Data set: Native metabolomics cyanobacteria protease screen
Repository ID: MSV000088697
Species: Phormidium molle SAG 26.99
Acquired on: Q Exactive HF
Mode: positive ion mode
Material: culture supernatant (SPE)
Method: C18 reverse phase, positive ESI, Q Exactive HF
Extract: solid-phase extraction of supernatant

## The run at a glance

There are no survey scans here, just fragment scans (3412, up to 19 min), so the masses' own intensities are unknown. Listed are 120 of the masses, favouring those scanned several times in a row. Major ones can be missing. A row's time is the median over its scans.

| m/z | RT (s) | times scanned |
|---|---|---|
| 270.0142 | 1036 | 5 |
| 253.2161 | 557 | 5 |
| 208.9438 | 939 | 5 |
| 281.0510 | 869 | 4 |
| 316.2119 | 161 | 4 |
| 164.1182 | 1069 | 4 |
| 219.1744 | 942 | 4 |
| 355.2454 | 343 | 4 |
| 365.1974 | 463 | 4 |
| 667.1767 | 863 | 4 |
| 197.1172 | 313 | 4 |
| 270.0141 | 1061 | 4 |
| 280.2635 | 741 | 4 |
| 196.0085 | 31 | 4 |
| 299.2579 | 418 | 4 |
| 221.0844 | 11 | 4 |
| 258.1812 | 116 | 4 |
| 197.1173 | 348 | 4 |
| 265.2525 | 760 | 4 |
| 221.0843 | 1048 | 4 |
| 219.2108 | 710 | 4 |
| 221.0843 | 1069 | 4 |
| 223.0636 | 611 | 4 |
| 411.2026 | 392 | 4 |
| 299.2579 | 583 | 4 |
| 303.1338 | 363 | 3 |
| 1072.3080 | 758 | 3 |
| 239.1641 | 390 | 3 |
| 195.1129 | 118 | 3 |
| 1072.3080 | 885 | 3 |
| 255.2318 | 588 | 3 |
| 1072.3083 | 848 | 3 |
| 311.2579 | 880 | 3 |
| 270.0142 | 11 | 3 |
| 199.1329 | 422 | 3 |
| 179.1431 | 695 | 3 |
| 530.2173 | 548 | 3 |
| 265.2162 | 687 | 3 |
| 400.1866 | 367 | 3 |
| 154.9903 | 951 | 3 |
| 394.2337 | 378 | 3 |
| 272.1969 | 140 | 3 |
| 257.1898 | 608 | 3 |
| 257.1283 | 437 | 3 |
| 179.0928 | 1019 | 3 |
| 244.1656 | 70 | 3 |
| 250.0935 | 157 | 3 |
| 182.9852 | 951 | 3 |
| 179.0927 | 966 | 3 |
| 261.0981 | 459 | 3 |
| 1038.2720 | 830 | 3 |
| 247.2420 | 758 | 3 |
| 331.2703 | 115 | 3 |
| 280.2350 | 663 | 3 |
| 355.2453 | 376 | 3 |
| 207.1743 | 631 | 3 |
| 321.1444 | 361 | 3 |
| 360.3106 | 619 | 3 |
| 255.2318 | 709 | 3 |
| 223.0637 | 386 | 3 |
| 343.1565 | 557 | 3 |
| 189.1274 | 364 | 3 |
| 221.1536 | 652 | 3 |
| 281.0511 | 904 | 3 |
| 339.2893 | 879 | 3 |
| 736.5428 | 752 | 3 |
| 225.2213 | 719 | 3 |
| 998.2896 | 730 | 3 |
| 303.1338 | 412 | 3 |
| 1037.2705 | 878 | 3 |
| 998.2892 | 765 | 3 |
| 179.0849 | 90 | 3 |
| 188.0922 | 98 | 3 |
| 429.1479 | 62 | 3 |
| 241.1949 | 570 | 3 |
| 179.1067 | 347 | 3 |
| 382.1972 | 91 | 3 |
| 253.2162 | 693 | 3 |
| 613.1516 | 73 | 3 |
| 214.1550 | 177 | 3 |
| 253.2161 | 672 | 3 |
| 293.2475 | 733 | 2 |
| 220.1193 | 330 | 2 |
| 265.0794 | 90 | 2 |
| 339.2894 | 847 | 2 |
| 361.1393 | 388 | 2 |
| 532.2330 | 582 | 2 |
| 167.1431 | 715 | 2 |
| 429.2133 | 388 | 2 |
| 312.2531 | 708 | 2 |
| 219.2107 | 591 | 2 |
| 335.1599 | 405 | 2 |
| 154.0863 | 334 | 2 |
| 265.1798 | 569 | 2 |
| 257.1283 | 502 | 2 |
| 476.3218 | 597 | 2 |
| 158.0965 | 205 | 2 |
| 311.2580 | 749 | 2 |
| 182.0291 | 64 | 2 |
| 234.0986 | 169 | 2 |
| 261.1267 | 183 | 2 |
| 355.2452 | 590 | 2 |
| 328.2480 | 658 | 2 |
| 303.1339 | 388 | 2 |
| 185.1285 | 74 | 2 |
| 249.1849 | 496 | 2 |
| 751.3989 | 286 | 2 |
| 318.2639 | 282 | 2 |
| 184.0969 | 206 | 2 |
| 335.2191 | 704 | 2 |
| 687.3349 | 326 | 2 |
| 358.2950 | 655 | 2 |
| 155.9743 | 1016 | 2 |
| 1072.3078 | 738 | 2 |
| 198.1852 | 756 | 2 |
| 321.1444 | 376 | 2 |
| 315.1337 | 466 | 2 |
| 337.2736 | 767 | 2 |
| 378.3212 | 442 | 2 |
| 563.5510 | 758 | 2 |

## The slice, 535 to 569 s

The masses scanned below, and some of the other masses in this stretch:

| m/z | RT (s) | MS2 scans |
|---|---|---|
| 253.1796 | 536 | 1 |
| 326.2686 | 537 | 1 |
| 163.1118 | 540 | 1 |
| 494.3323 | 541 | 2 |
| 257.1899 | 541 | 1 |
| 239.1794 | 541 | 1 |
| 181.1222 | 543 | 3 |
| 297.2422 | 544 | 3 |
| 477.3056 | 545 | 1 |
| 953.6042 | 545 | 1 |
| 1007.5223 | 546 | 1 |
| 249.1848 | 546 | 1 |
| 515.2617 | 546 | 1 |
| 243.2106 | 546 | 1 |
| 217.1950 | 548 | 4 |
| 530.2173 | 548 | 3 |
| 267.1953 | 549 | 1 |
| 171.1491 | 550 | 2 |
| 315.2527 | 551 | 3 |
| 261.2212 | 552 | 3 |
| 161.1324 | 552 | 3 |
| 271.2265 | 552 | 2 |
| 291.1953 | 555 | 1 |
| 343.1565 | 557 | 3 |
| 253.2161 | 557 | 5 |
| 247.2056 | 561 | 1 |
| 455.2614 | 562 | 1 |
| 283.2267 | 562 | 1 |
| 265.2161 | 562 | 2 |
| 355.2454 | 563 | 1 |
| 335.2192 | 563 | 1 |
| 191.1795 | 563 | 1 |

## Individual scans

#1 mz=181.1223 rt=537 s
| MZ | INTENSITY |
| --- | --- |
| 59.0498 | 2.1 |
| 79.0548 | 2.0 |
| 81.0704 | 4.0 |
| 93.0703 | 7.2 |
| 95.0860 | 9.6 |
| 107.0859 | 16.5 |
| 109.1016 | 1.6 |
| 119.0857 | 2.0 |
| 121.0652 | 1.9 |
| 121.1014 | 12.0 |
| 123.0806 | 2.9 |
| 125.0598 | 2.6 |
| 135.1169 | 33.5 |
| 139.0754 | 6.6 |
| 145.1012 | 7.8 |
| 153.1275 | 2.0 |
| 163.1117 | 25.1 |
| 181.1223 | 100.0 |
Neutral formula C11H16O2 ([M+H]+); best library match Dihydroactinidiolide, SMILES CC1(C)CCCC2(C)OC(=O)C=C12. Class: Organoheterocyclic compounds / Benzofurans.
Peaks:
  59.0498 = C3H7O+ loss of C8H10O
  79.0548 = C6H7+ loss of C5H10O2
  81.0704 = C6H9+ loss of C5H8O2
  93.0703 = C7H9+ loss of C4H8O2
  95.0860 = C7H11+ loss of C4H6O2
  107.0859 = C8H11+ loss of C3H6O2
  109.1016 = C8H13+ loss of C3H4O2
  119.0857 = C9H11+ loss of C2H6O2
  121.0652 = C8H9O+ loss of C3H8O
  121.1014 = C9H13+ loss of C2H4O2
  123.0806 = C8H11O+ loss of C3H6O
  125.0598 = C7H9O2+ loss of C4H8
  135.1169 = C10H15+ loss of CH2O2
  139.0754 = C8H11O2+ loss of C3H6
  145.1012 = C11H13+ loss of 2 H2O
  153.1275 = C10H17O+ loss of CO
  163.1117 = C11H15O+ loss of H2O
  181.1223 = C11H17O2+ (precursor)

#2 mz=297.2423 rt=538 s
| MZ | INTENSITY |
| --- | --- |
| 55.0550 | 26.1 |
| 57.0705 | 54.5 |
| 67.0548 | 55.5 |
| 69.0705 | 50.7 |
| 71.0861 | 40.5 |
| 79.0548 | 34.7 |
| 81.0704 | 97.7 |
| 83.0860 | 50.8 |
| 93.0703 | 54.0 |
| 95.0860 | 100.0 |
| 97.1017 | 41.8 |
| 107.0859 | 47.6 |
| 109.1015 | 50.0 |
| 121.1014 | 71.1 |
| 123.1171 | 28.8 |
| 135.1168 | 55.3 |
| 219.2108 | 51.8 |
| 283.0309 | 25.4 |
A weak lead: FA 18:1;O2, C18H34O4, [M+H-H2O]+.
Peaks:
  55.0550 = C4H7+
  57.0705 = C4H9+
  67.0548 = C5H7+
  69.0705 = C5H9+
  71.0861 = C5H11+
  79.0548 = C6H7+
  81.0704 = C6H9+
  83.0860 = C6H11+
  93.0703 = C7H9+
  95.0860 = C7H11+
  97.1017 = C7H13+
  107.0859 = C8H11+ loss of C10H22O3
  109.1015 = C8H13+ loss of C10H20O3
  121.1014 = C9H13+ loss of C9H20O3
  123.1171 = C9H15+ loss of C9H18O3
  135.1168 = C10H15+ loss of C8H18O3
  219.2108 = C16H27+ loss of C2H6O3

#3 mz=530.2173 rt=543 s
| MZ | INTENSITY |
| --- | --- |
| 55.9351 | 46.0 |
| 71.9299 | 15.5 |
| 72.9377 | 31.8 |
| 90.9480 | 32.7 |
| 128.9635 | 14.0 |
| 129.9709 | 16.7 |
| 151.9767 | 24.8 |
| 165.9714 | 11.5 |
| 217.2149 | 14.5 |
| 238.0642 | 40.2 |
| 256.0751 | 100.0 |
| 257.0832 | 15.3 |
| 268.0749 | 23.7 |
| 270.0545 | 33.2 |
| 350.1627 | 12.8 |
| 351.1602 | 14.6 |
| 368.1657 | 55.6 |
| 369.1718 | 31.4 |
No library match. Formula: undetermined. Neutral losses: C6H10O5 to 368.1657.

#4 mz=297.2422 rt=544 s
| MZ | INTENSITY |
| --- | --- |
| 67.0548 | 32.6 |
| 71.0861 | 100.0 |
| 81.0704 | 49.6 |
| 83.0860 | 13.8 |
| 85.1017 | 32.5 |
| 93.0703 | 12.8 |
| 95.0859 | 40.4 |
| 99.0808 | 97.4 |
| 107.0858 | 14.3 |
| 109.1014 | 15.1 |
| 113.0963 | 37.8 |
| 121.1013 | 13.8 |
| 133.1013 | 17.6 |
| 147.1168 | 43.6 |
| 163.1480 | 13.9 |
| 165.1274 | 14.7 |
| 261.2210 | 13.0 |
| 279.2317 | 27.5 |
Composition C18H33O3+; not identified further.
Peaks:
  67.0548 = C5H7+
  71.0861 = C5H11+
  81.0704 = C6H9+
  83.0860 = C6H11+
  85.1017 = C6H13+
  93.0703 = C7H9+
  95.0859 = C7H11+
  99.0808 = C6H11O+ loss of C12H22O2
  107.0858 = C8H11+ loss of C10H22O3
  109.1014 = C8H13+ loss of C10H20O3
  113.0963 = C7H13O+ loss of C11H20O2
  121.1013 = C9H13+ loss of C9H20O3
  133.1013 = C10H13+
  147.1168 = C11H15+
  163.1480 = C12H19+ loss of C6H14O3
  165.1274 = C11H17O+ loss of C7H16O2
  261.2210 = C18H29O+ loss of 2 H2O
  279.2317 = C18H31O2+ loss of H2O

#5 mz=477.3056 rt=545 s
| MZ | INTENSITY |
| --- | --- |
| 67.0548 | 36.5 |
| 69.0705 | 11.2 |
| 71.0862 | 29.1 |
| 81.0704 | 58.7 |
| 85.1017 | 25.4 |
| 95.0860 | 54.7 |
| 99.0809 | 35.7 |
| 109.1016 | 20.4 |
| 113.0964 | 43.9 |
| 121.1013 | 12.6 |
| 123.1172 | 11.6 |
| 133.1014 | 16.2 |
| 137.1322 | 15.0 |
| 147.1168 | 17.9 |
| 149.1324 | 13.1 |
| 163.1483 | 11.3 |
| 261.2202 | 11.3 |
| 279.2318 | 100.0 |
Best ion formula, uncertain: C24H45O9+. Class: Fatty Acyls.
Peaks:
  67.0548 = C5H7+
  69.0705 = C5H9+
  71.0862 = C5H11+
  81.0704 = C6H9+
  85.1017 = C6H13+
  95.0860 = C7H11+
  99.0809 = C6H11O+
  109.1016 = C8H13+
  113.0964 = C7H13O+
  121.1013 = C9H13+
  123.1172 = C9H15+
  133.1014 = C10H13+
  137.1322 = C10H17+
  147.1168 = C11H15+
  149.1324 = C11H17+
  163.1483 = C12H19+
  279.2318 = C18H31O2+ loss of C6H14O7

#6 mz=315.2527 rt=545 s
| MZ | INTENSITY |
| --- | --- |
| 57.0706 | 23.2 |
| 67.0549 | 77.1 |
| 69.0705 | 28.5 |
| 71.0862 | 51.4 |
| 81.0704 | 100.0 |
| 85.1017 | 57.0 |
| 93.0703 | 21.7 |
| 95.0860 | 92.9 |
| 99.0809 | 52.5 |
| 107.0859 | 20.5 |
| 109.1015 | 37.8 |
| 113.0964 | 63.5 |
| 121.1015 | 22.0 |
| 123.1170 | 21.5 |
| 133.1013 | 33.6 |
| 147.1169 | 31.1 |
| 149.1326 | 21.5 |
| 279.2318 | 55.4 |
C18H35O4+; most likely C18H34O4 as [M+H]+. No structure assigned. Class: Fatty Acyls.
Peaks:
  57.0706 = C4H9+
  67.0549 = C5H7+
  69.0705 = C5H9+
  71.0862 = C5H11+
  81.0704 = C6H9+
  85.1017 = C6H13+
  93.0703 = C7H9+
  95.0860 = C7H11+
  99.0809 = C6H11O+
  107.0859 = C8H11+
  109.1015 = C8H13+
  113.0964 = C7H13O+
  121.1015 = C9H13+
  123.1170 = C9H15+ loss of C9H20O4
  133.1013 = C10H13+
  147.1169 = C11H15+
  149.1326 = C11H17+
  279.2318 = C18H31O2+ loss of 2 H2O

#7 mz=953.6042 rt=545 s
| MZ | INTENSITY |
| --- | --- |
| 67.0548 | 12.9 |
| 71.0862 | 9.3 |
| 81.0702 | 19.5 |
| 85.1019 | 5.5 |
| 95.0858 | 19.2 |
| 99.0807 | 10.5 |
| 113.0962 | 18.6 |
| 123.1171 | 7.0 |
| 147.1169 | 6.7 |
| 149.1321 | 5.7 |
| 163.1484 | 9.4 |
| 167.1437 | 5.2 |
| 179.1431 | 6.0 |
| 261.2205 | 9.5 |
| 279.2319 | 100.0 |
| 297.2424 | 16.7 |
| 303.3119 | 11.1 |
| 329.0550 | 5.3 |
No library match. Formula: undetermined. By mass alone: 167.1437 C11H19O+, 163.1484 C12H19+, 147.1169 C11H15+, 123.1171 C9H15+, 113.0962 C7H13O+, 99.0807 C6H11O+, 95.0858 C7H11+, 85.1019 C6H13+, 81.0702 C6H9+, 67.0548 C5H7+.

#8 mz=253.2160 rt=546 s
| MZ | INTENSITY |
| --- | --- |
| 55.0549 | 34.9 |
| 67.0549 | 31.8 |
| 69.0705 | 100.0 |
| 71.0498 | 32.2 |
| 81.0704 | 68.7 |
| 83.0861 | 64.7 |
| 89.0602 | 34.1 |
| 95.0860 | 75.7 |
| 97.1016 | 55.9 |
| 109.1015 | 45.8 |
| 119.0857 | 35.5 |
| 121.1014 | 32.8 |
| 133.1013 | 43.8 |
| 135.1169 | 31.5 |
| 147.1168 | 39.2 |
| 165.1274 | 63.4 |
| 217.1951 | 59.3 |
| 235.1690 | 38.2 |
Composition C16H29O2+; not identified further. Class: Fatty Acyls.
Peaks:
  55.0549 = C4H7+ loss of C12H22O2
  67.0549 = C5H7+ loss of C11H22O2
  69.0705 = C5H9+ loss of C11H20O2
  71.0498 = C4H7O+ loss of C12H22O
  81.0704 = C6H9+ loss of C10H20O2
  83.0861 = C6H11+ loss of C10H18O2
  95.0860 = C7H11+ loss of C9H18O2
  97.1016 = C7H13+ loss of C9H16O2
  109.1015 = C8H13+ loss of C8H16O2
  119.0857 = C9H11+
  121.1014 = C9H13+ loss of C7H16O2
  133.1013 = C10H13+
  135.1169 = C10H15+ loss of C6H14O2
  165.1274 = C11H17O+ loss of C5H12O
  217.1951 = C16H25+ loss of 2 H2O

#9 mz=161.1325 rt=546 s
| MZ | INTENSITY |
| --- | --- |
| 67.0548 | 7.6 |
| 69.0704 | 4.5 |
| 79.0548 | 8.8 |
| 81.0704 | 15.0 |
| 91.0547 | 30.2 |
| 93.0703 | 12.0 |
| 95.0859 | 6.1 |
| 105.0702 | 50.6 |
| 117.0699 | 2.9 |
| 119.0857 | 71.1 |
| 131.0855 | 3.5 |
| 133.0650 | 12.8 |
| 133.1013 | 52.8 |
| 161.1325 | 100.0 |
Composition C12H17+; not identified further.
Peaks:
  67.0548 = C5H7+ loss of C7H10
  69.0704 = C5H9+ loss of C7H8
  79.0548 = C6H7+ loss of C6H10
  81.0704 = C6H9+ loss of C6H8
  91.0547 = C7H7+ loss of C5H10
  93.0703 = C7H9+ loss of C5H8
  95.0859 = C7H11+ loss of C5H6
  105.0702 = C8H9+ loss of C4H8
  117.0699 = C9H9+ loss of C3H8
  119.0857 = C9H11+ loss of C3H6
  131.0855 = C10H11+ loss of C2H6
  133.1013 = C10H13+ loss of C2H4
  161.1325 = C12H17+ (precursor)

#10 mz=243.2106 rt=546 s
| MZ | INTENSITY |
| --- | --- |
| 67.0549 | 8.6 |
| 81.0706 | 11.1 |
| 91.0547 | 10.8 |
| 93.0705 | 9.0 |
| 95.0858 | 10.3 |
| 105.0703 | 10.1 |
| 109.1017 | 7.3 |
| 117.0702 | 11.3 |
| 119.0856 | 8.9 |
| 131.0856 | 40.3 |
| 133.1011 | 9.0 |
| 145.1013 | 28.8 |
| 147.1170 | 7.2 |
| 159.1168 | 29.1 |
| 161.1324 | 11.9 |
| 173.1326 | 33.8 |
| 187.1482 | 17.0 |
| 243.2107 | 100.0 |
Composition C18H27+; not identified further.
Peaks:
  67.0549 = C5H7+ loss of C13H20
  81.0706 = C6H9+ loss of C12H18
  91.0547 = C7H7+ loss of C11H20
  93.0705 = C7H9+ loss of C11H18
  95.0858 = C7H11+ loss of C11H16
  105.0703 = C8H9+ loss of C10H18
  109.1017 = C8H13+ loss of C10H14
  117.0702 = C9H9+ loss of C9H18
  119.0856 = C9H11+ loss of C9H16
  131.0856 = C10H11+ loss of C8H16
  133.1011 = C10H13+ loss of C8H14
  145.1013 = C11H13+ loss of C7H14
  147.1170 = C11H15+ loss of C7H12
  159.1168 = C12H15+ loss of C6H12
  161.1324 = C12H17+ loss of C6H10
  173.1326 = C13H17+ loss of C5H10
  187.1482 = C14H19+ loss of C4H8
  243.2107 = C18H27+ (precursor)
Candidates for C18H28O [M+H-H2O]+, with the chance of each:
  CCC=CCC=CCC=CC=CC(O)CC=CCC (in silico), p=4%
  CCC=CCC=CC=CC(O)CC=CCC=CCC (in silico), p=3%
  CCC=CCC=CCC=CCC=CC=CC(O)CC (in silico), p=3%
  not listed, p=90%

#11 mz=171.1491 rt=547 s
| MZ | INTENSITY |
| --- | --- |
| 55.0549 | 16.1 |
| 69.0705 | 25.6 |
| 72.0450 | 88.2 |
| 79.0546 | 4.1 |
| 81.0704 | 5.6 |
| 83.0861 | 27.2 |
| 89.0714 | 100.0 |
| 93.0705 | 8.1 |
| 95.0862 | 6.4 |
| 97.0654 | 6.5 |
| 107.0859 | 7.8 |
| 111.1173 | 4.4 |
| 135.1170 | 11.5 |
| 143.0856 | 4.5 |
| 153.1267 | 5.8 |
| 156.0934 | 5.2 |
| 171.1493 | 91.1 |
[M+H]+ of C9H18N2O; a weak lead is 3-Cyclohexyl-1,1-dimethylurea, CN(C)C(=O)NC1CCCCC1 or something close to it.
Peaks:
  55.0549 = C4H7+ loss of C5H12N2O
  69.0705 = C5H9+ loss of C4H10N2O
  72.0450 = C3H6NO+ loss of C6H13N
  79.0546 = C6H7+
  81.0704 = C6H9+ loss of C3H10N2O
  83.0861 = C6H11+ loss of C3H8N2O
  89.0714 = C3H9N2O+ loss of C6H10
  93.0705 = C7H9+
  95.0862 = C7H11+ loss of C2H8N2O
  97.0654 = C6H9O+ loss of C3H10N2
  107.0859 = C8H11+
  111.1173 = C8H15+ loss of CH4N2O
  171.1493 = C9H19N2O+ (precursor)
Candidates for C9H18N2O [M+H]+, with the chance of each:
  3-Cyclohexyl-1,1-dimethylurea, CN(C)C(=O)NC1CCCCC1, p=30%
  not listed, p=70%

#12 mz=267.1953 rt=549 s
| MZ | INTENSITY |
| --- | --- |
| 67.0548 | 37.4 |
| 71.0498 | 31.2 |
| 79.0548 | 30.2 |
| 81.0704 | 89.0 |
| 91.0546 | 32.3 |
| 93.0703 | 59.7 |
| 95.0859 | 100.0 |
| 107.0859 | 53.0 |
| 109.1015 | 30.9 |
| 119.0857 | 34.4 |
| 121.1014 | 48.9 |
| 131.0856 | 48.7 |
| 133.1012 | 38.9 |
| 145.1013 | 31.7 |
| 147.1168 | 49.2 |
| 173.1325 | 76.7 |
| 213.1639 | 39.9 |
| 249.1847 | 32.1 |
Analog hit: FA 18:2;O3 | [M+H-H2O]+ | delta -44.0262 | -C2H4O. Ion formula C16H27O3+. Treat the relationship as a lead only.
Peaks:
  67.0548 = C5H7+
  79.0548 = C6H7+ loss of C10H20O3
  81.0704 = C6H9+ loss of C10H18O3
  91.0546 = C7H7+ loss of C9H20O3
  93.0703 = C7H9+ loss of C9H18O3
  95.0859 = C7H11+ loss of C9H16O3
  107.0859 = C8H11+ loss of C8H16O3
  109.1015 = C8H13+ loss of C8H14O3
  119.0857 = C9H11+ loss of C7H16O3
  121.1014 = C9H13+ loss of C7H14O3
  131.0856 = C10H11+
  133.1012 = C10H13+ loss of C6H14O3
  145.1013 = C11H13+
  147.1168 = C11H15+ loss of C5H12O3
  173.1325 = C13H17+
  213.1639 = C16H21+ loss of 3 H2O
  249.1847 = C16H25O2+ loss of H2O

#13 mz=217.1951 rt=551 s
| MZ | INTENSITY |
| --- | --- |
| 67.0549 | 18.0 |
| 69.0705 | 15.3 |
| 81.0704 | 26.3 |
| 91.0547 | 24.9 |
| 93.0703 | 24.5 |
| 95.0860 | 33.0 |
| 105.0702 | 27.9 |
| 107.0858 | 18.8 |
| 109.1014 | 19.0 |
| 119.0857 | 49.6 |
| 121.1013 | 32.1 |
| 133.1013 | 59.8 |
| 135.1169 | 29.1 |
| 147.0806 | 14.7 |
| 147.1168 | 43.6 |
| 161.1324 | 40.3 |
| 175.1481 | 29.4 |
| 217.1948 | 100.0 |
Composition C16H25+; not identified further.
Peaks:
  67.0549 = C5H7+ loss of C11H18
  69.0705 = C5H9+ loss of C11H16
  81.0704 = C6H9+ loss of C10H16
  91.0547 = C7H7+ loss of C9H18
  93.0703 = C7H9+ loss of C9H16
  95.0860 = C7H11+ loss of C9H14
  105.0702 = C8H9+ loss of C8H16
  107.0858 = C8H11+ loss of C8H14
  109.1014 = C8H13+ loss of C8H12
  119.0857 = C9H11+ loss of C7H14
  121.1013 = C9H13+ loss of C7H12
  133.1013 = C10H13+ loss of C6H12
  135.1169 = C10H15+ loss of C6H10
  147.1168 = C11H15+ loss of C5H10
  161.1324 = C12H17+ loss of C4H8
  175.1481 = C13H19+ loss of C3H6
  217.1948 = C16H25+ (precursor)

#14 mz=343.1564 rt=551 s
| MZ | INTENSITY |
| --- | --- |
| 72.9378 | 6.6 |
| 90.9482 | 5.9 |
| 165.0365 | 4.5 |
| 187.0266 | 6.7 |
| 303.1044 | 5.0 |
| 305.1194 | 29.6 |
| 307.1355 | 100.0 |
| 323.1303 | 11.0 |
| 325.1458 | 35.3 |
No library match. Formula: undetermined. Neutral losses: H2O to 325.1458, 2 H2O to 307.1355.

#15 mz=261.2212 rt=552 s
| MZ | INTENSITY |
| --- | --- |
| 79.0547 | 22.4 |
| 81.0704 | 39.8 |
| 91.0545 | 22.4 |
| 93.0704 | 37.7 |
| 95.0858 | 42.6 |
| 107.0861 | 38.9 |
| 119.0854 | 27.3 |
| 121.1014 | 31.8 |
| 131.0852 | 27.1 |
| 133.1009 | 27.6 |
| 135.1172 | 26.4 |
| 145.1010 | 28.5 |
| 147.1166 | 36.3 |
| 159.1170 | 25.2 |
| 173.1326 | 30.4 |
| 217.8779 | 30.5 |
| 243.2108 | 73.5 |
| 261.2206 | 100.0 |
A weak lead: FA 18:3, C18H30O2, [M+H-H2O]+.
Peaks:
  79.0547 = C6H7+ loss of C12H22O
  81.0704 = C6H9+ loss of C12H20O
  91.0545 = C7H7+ loss of C11H22O
  93.0704 = C7H9+ loss of C11H20O
  95.0858 = C7H11+ loss of C11H18O
  107.0861 = C8H11+ loss of C10H18O
  119.0854 = C9H11+ loss of C9H18O
  121.1014 = C9H13+ loss of C9H16O
  131.0852 = C10H11+ loss of C8H18O
  133.1009 = C10H13+ loss of C8H16O
  135.1172 = C10H15+ loss of C8H14O
  145.1010 = C11H13+ loss of C7H16O
  147.1166 = C11H15+ loss of C7H14O
  159.1170 = C12H15+ loss of C6H14O
  173.1326 = C13H17+ loss of C5H12O
  243.2108 = C18H27+ loss of H2O
  261.2206 = C18H29O+ (precursor)

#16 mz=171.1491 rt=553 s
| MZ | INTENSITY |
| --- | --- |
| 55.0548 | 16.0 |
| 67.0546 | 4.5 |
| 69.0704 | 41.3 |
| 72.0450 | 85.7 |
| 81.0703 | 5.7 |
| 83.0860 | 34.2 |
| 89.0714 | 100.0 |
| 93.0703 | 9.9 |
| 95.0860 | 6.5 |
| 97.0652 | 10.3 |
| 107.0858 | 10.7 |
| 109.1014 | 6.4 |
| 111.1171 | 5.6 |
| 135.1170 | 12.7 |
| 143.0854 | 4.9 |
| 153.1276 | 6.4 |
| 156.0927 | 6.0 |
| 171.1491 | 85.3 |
[M+H]+ of C9H18N2O; a weak lead is 3-Cyclohexyl-1,1-dimethylurea, CN(C)C(=O)NC1CCCCC1 or something close to it.
Peaks:
  55.0548 = C4H7+ loss of C5H12N2O
  67.0546 = C5H7+ loss of C4H12N2O
  69.0704 = C5H9+ loss of C4H10N2O
  72.0450 = C3H6NO+ loss of C6H13N
  81.0703 = C6H9+ loss of C3H10N2O
  83.0860 = C6H11+ loss of C3H8N2O
  89.0714 = C3H9N2O+ loss of C6H10
  93.0703 = C7H9+
  95.0860 = C7H11+ loss of C2H8N2O
  97.0652 = C6H9O+ loss of C3H10N2
  107.0858 = C8H11+
  109.1014 = C8H13+ loss of CH6N2O
  111.1171 = C8H15+ loss of CH4N2O
  171.1491 = C9H19N2O+ (precursor)
Candidates for C9H18N2O [M+H]+, with the chance of each:
  3-Cyclohexyl-1,1-dimethylurea, CN(C)C(=O)NC1CCCCC1, p=30%
  not listed, p=70%

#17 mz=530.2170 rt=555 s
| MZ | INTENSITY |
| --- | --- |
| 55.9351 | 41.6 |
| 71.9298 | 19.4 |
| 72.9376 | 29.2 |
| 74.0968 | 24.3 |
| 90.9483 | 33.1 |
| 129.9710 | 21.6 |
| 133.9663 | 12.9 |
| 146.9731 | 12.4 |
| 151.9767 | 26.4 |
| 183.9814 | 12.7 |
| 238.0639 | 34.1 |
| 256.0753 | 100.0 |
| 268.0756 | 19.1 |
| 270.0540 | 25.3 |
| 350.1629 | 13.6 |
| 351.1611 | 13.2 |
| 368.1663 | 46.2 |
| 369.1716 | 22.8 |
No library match. Formula: undetermined. Neutral losses: C6H10O5 to 368.1663. By mass alone: 74.0968 C4H12N+.

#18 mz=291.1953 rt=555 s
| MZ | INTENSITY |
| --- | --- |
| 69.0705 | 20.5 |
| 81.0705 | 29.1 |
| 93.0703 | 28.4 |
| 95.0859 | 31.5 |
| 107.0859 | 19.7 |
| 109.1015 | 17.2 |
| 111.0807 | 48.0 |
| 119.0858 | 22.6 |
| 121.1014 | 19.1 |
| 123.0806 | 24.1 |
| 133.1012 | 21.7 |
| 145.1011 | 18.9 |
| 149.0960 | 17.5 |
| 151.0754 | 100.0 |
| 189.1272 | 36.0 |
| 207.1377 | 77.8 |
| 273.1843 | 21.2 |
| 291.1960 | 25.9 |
Composition C18H27O3+; not identified further.
Peaks:
  69.0705 = C5H9+
  81.0705 = C6H9+
  93.0703 = C7H9+ loss of C11H18O3
  95.0859 = C7H11+ loss of C11H16O3
  107.0859 = C8H11+ loss of C10H16O3
  109.1015 = C8H13+ loss of C10H14O3
  111.0807 = C7H11O+ loss of C11H16O2
  119.0858 = C9H11+ loss of C9H16O3
  121.1014 = C9H13+ loss of C9H14O3
  123.0806 = C8H11O+ loss of C10H16O2
  133.1012 = C10H13+ loss of C8H14O3
  145.1011 = C11H13+ loss of C7H14O3
  149.0960 = C10H13O+ loss of C8H14O2
  151.0754 = C9H11O2+ loss of C9H16O
  189.1272 = C13H17O+ loss of C5H10O2
  207.1377 = C13H19O2+ loss of C5H8O
  291.1960 = C18H27O3+ (precursor)

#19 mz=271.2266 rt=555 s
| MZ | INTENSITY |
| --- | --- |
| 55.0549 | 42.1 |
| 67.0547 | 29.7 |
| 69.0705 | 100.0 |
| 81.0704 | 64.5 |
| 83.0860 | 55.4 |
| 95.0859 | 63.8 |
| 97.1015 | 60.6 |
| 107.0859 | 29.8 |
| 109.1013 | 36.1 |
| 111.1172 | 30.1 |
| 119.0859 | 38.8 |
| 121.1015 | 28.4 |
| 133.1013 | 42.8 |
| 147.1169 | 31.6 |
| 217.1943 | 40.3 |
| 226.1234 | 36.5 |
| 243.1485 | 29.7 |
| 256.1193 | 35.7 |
Composition C16H31O3+; not identified further. Class: Fatty Acyls.
Peaks:
  55.0549 = C4H7+
  67.0547 = C5H7+
  69.0705 = C5H9+
  81.0704 = C6H9+ loss of C10H22O3
  83.0860 = C6H11+ loss of C10H20O3
  95.0859 = C7H11+ loss of C9H20O3
  97.1015 = C7H13+ loss of C9H18O3
  107.0859 = C8H11+
  109.1013 = C8H13+ loss of C8H18O3
  111.1172 = C8H15+ loss of C8H16O3
  119.0859 = C9H11+
  121.1015 = C9H13+
  133.1013 = C10H13+
  147.1169 = C11H15+

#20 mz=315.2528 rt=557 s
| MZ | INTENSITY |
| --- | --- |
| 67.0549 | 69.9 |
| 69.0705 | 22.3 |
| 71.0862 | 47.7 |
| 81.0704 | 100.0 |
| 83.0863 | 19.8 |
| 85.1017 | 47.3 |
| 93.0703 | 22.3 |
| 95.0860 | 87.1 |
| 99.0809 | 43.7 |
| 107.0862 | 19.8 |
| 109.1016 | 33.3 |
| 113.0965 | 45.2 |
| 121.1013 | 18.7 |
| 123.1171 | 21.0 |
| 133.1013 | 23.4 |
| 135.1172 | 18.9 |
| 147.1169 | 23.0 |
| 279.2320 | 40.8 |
C18H35O4+; most likely C18H34O4 as [M+H]+. No structure assigned. Class: Fatty Acyls.
Peaks:
  67.0549 = C5H7+
  69.0705 = C5H9+
  71.0862 = C5H11+
  81.0704 = C6H9+
  83.0863 = C6H11+
  85.1017 = C6H13+
  93.0703 = C7H9+
  95.0860 = C7H11+
  99.0809 = C6H11O+
  107.0862 = C8H11+
  109.1016 = C8H13+
  113.0965 = C7H13O+
  121.1013 = C9H13+
  123.1171 = C9H15+ loss of C9H20O4
  133.1013 = C10H13+
  135.1172 = C10H15+
  147.1169 = C11H15+
  279.2320 = C18H31O2+ loss of 2 H2O

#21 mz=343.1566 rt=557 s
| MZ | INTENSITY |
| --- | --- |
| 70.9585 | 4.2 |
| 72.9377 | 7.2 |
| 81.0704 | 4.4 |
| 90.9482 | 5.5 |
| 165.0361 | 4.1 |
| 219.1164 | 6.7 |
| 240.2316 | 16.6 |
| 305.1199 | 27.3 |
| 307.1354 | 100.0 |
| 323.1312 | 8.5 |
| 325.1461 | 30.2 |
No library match. Formula: undetermined. Neutral losses: H2O to 325.1461, 2 H2O to 307.1354.

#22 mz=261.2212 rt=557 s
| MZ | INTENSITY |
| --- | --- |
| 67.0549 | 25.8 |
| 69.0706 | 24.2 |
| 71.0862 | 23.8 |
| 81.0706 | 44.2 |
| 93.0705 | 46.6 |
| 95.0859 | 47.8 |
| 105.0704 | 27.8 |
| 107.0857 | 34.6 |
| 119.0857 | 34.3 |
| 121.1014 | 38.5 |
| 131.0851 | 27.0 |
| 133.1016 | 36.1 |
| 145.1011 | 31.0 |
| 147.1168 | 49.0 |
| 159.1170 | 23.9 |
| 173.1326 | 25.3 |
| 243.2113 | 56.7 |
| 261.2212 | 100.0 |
A weak lead: FA 18:3, C18H30O2, [M+H-H2O]+.
Peaks:
  67.0549 = C5H7+ loss of C13H22O
  69.0706 = C5H9+ loss of C13H20O
  71.0862 = C5H11+ loss of C13H18O
  81.0706 = C6H9+ loss of C12H20O
  93.0705 = C7H9+ loss of C11H20O
  95.0859 = C7H11+ loss of C11H18O
  105.0704 = C8H9+ loss of C10H20O
  107.0857 = C8H11+ loss of C10H18O
  119.0857 = C9H11+ loss of C9H18O
  121.1014 = C9H13+ loss of C9H16O
  131.0851 = C10H11+ loss of C8H18O
  133.1016 = C10H13+ loss of C8H16O
  145.1011 = C11H13+ loss of C7H16O
  147.1168 = C11H15+ loss of C7H14O
  159.1170 = C12H15+ loss of C6H14O
  173.1326 = C13H17+ loss of C5H12O
  243.2113 = C18H27+ loss of H2O
  261.2212 = C18H29O+ (precursor)

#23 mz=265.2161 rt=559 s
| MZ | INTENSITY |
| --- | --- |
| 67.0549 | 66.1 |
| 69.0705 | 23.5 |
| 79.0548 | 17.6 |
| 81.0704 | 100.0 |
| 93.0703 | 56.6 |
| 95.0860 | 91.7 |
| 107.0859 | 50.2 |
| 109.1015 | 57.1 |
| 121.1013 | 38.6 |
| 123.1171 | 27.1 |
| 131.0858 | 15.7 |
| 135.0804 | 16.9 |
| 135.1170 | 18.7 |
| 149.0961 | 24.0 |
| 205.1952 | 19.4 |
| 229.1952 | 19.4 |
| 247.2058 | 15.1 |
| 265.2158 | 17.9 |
Composition C17H29O2+; not identified further. Class: Fatty Acyls.
Peaks:
  67.0549 = C5H7+ loss of C12H22O2
  69.0705 = C5H9+ loss of C12H20O2
  79.0548 = C6H7+ loss of C11H22O2
  81.0704 = C6H9+ loss of C11H20O2
  93.0703 = C7H9+ loss of C10H20O2
  95.0860 = C7H11+ loss of C10H18O2
  107.0859 = C8H11+ loss of C9H18O2
  109.1015 = C8H13+ loss of C9H16O2
  121.1013 = C9H13+ loss of C8H16O2
  123.1171 = C9H15+ loss of C8H14O2
  131.0858 = C10H11+
  135.0804 = C9H11O+ loss of C8H18O
  135.1170 = C10H15+ loss of C7H14O2
  149.0961 = C10H13O+ loss of C7H16O
  205.1952 = C15H25+ loss of C2H4O2
  229.1952 = C17H25+ loss of 2 H2O
  247.2058 = C17H27O+ loss of H2O
  265.2158 = C17H29O2+ (precursor)

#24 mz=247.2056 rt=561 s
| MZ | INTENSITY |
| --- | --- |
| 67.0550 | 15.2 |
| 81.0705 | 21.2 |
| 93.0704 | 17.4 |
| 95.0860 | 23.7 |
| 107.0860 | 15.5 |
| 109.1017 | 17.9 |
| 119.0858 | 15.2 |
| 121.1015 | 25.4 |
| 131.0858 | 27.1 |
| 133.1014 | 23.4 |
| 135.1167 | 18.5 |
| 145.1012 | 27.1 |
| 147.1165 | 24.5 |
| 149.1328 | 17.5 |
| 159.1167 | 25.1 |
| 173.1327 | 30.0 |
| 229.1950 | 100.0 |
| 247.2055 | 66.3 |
Composition C17H27O+; not identified further.
Peaks:
  67.0550 = C5H7+ loss of C12H20O
  81.0705 = C6H9+ loss of C11H18O
  93.0704 = C7H9+ loss of C10H18O
  95.0860 = C7H11+ loss of C10H16O
  107.0860 = C8H11+ loss of C9H16O
  109.1017 = C8H13+ loss of C9H14O
  119.0858 = C9H11+ loss of C8H16O
  121.1015 = C9H13+ loss of C8H14O
  131.0858 = C10H11+ loss of C7H16O
  133.1014 = C10H13+ loss of C7H14O
  135.1167 = C10H15+ loss of C7H12O
  145.1012 = C11H13+ loss of C6H14O
  147.1165 = C11H15+ loss of C6H12O
  149.1328 = C11H17+ loss of C6H10O
  159.1167 = C12H15+ loss of C5H12O
  173.1327 = C13H17+ loss of C4H10O
  229.1950 = C17H25+ loss of H2O
  247.2055 = C17H27O+ (precursor)

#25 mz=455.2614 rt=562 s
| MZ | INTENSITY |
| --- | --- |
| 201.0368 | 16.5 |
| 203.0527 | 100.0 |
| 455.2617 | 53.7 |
C22H40NaO8+; most likely C22H40O8 as [M+Na]+. No structure assigned.
Peaks:
  201.0368 = C6H10NaO6+
  203.0527 = C6H12NaO6+
  455.2617 = C22H40NaO8+ (precursor)

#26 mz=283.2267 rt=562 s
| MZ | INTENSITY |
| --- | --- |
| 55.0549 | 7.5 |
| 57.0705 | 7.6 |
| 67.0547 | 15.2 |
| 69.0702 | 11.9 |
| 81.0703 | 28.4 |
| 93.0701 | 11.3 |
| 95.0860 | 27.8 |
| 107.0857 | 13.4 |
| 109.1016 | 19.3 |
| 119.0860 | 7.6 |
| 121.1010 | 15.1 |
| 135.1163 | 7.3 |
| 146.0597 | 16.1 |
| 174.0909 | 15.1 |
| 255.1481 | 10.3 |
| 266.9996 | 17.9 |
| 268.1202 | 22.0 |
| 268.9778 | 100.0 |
Composition C17H31O3+; not identified further. Much of the strong signal is not assigned to this ion.

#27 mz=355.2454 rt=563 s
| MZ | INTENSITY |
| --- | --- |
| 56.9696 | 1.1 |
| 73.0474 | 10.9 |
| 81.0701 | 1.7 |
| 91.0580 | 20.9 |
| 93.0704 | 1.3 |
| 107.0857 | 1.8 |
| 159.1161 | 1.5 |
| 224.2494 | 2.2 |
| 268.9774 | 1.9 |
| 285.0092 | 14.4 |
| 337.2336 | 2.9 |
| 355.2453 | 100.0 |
Likely siloxane background ion.

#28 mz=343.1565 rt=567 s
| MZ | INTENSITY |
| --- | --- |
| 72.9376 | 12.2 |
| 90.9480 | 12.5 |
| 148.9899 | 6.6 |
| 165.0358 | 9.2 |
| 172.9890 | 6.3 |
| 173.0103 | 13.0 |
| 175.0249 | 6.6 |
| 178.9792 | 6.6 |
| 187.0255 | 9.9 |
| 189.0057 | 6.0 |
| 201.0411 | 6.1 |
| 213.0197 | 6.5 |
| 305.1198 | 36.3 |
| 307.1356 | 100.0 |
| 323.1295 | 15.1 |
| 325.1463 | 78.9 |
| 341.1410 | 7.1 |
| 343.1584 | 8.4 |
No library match. Formula: undetermined. Neutral losses: H2O to 325.1463, 2 H2O to 307.1356.

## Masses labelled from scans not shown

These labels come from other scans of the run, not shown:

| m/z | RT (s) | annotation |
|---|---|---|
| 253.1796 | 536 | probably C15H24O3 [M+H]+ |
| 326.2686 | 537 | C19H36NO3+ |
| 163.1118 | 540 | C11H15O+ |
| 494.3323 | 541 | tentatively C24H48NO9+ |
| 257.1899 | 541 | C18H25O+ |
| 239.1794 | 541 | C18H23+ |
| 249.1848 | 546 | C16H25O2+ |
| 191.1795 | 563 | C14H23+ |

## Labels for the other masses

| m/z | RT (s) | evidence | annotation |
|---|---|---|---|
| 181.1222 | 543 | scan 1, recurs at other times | putatively Dihydroactinidiolide, C11H16O2 [M+H]+ (perhaps background, or a peak's tail) |
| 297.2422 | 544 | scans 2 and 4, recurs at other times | tentatively FA 18:1;O2, C18H34O4 [M+H-H2O]+ (perhaps background, or a peak's tail) |
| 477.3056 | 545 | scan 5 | tentatively C24H45O9+ |
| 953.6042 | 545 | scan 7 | no label |
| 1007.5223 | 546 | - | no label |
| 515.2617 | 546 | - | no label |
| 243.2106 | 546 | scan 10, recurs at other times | C18H27+ (perhaps background, or a peak's tail) |
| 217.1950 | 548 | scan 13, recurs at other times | C16H25+ (perhaps background, or a peak's tail) |
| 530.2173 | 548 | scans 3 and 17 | no label |
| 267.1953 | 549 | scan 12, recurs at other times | C16H27O3+ (perhaps background, or a peak's tail) |
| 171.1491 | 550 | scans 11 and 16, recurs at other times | tentatively 3-Cyclohexyl-1,1-dimethylurea or an isomer, C9H18N2O [M+H]+ (perhaps background, or a peak's tail) |
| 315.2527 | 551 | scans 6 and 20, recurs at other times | probably C18H34O4 [M+H]+ (perhaps background, or a peak's tail) |
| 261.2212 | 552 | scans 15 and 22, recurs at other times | tentatively FA 18:3, C18H30O2 [M+H-H2O]+ (perhaps background, or a peak's tail) |
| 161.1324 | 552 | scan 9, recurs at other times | C12H17+ (perhaps background, or a peak's tail) |
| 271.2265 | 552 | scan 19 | C16H31O3+ |
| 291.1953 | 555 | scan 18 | C18H27O3+ |
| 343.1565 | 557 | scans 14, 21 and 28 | no label |
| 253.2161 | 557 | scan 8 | C16H29O2+ |
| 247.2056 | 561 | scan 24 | C17H27O+ |
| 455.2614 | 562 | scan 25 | probably C22H40O8 [M+Na]+ |
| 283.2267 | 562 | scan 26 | probably C17H31O3+ (the spectrum may be mixed) |
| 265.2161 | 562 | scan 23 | C17H29O2+ |
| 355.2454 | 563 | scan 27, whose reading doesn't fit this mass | no label |
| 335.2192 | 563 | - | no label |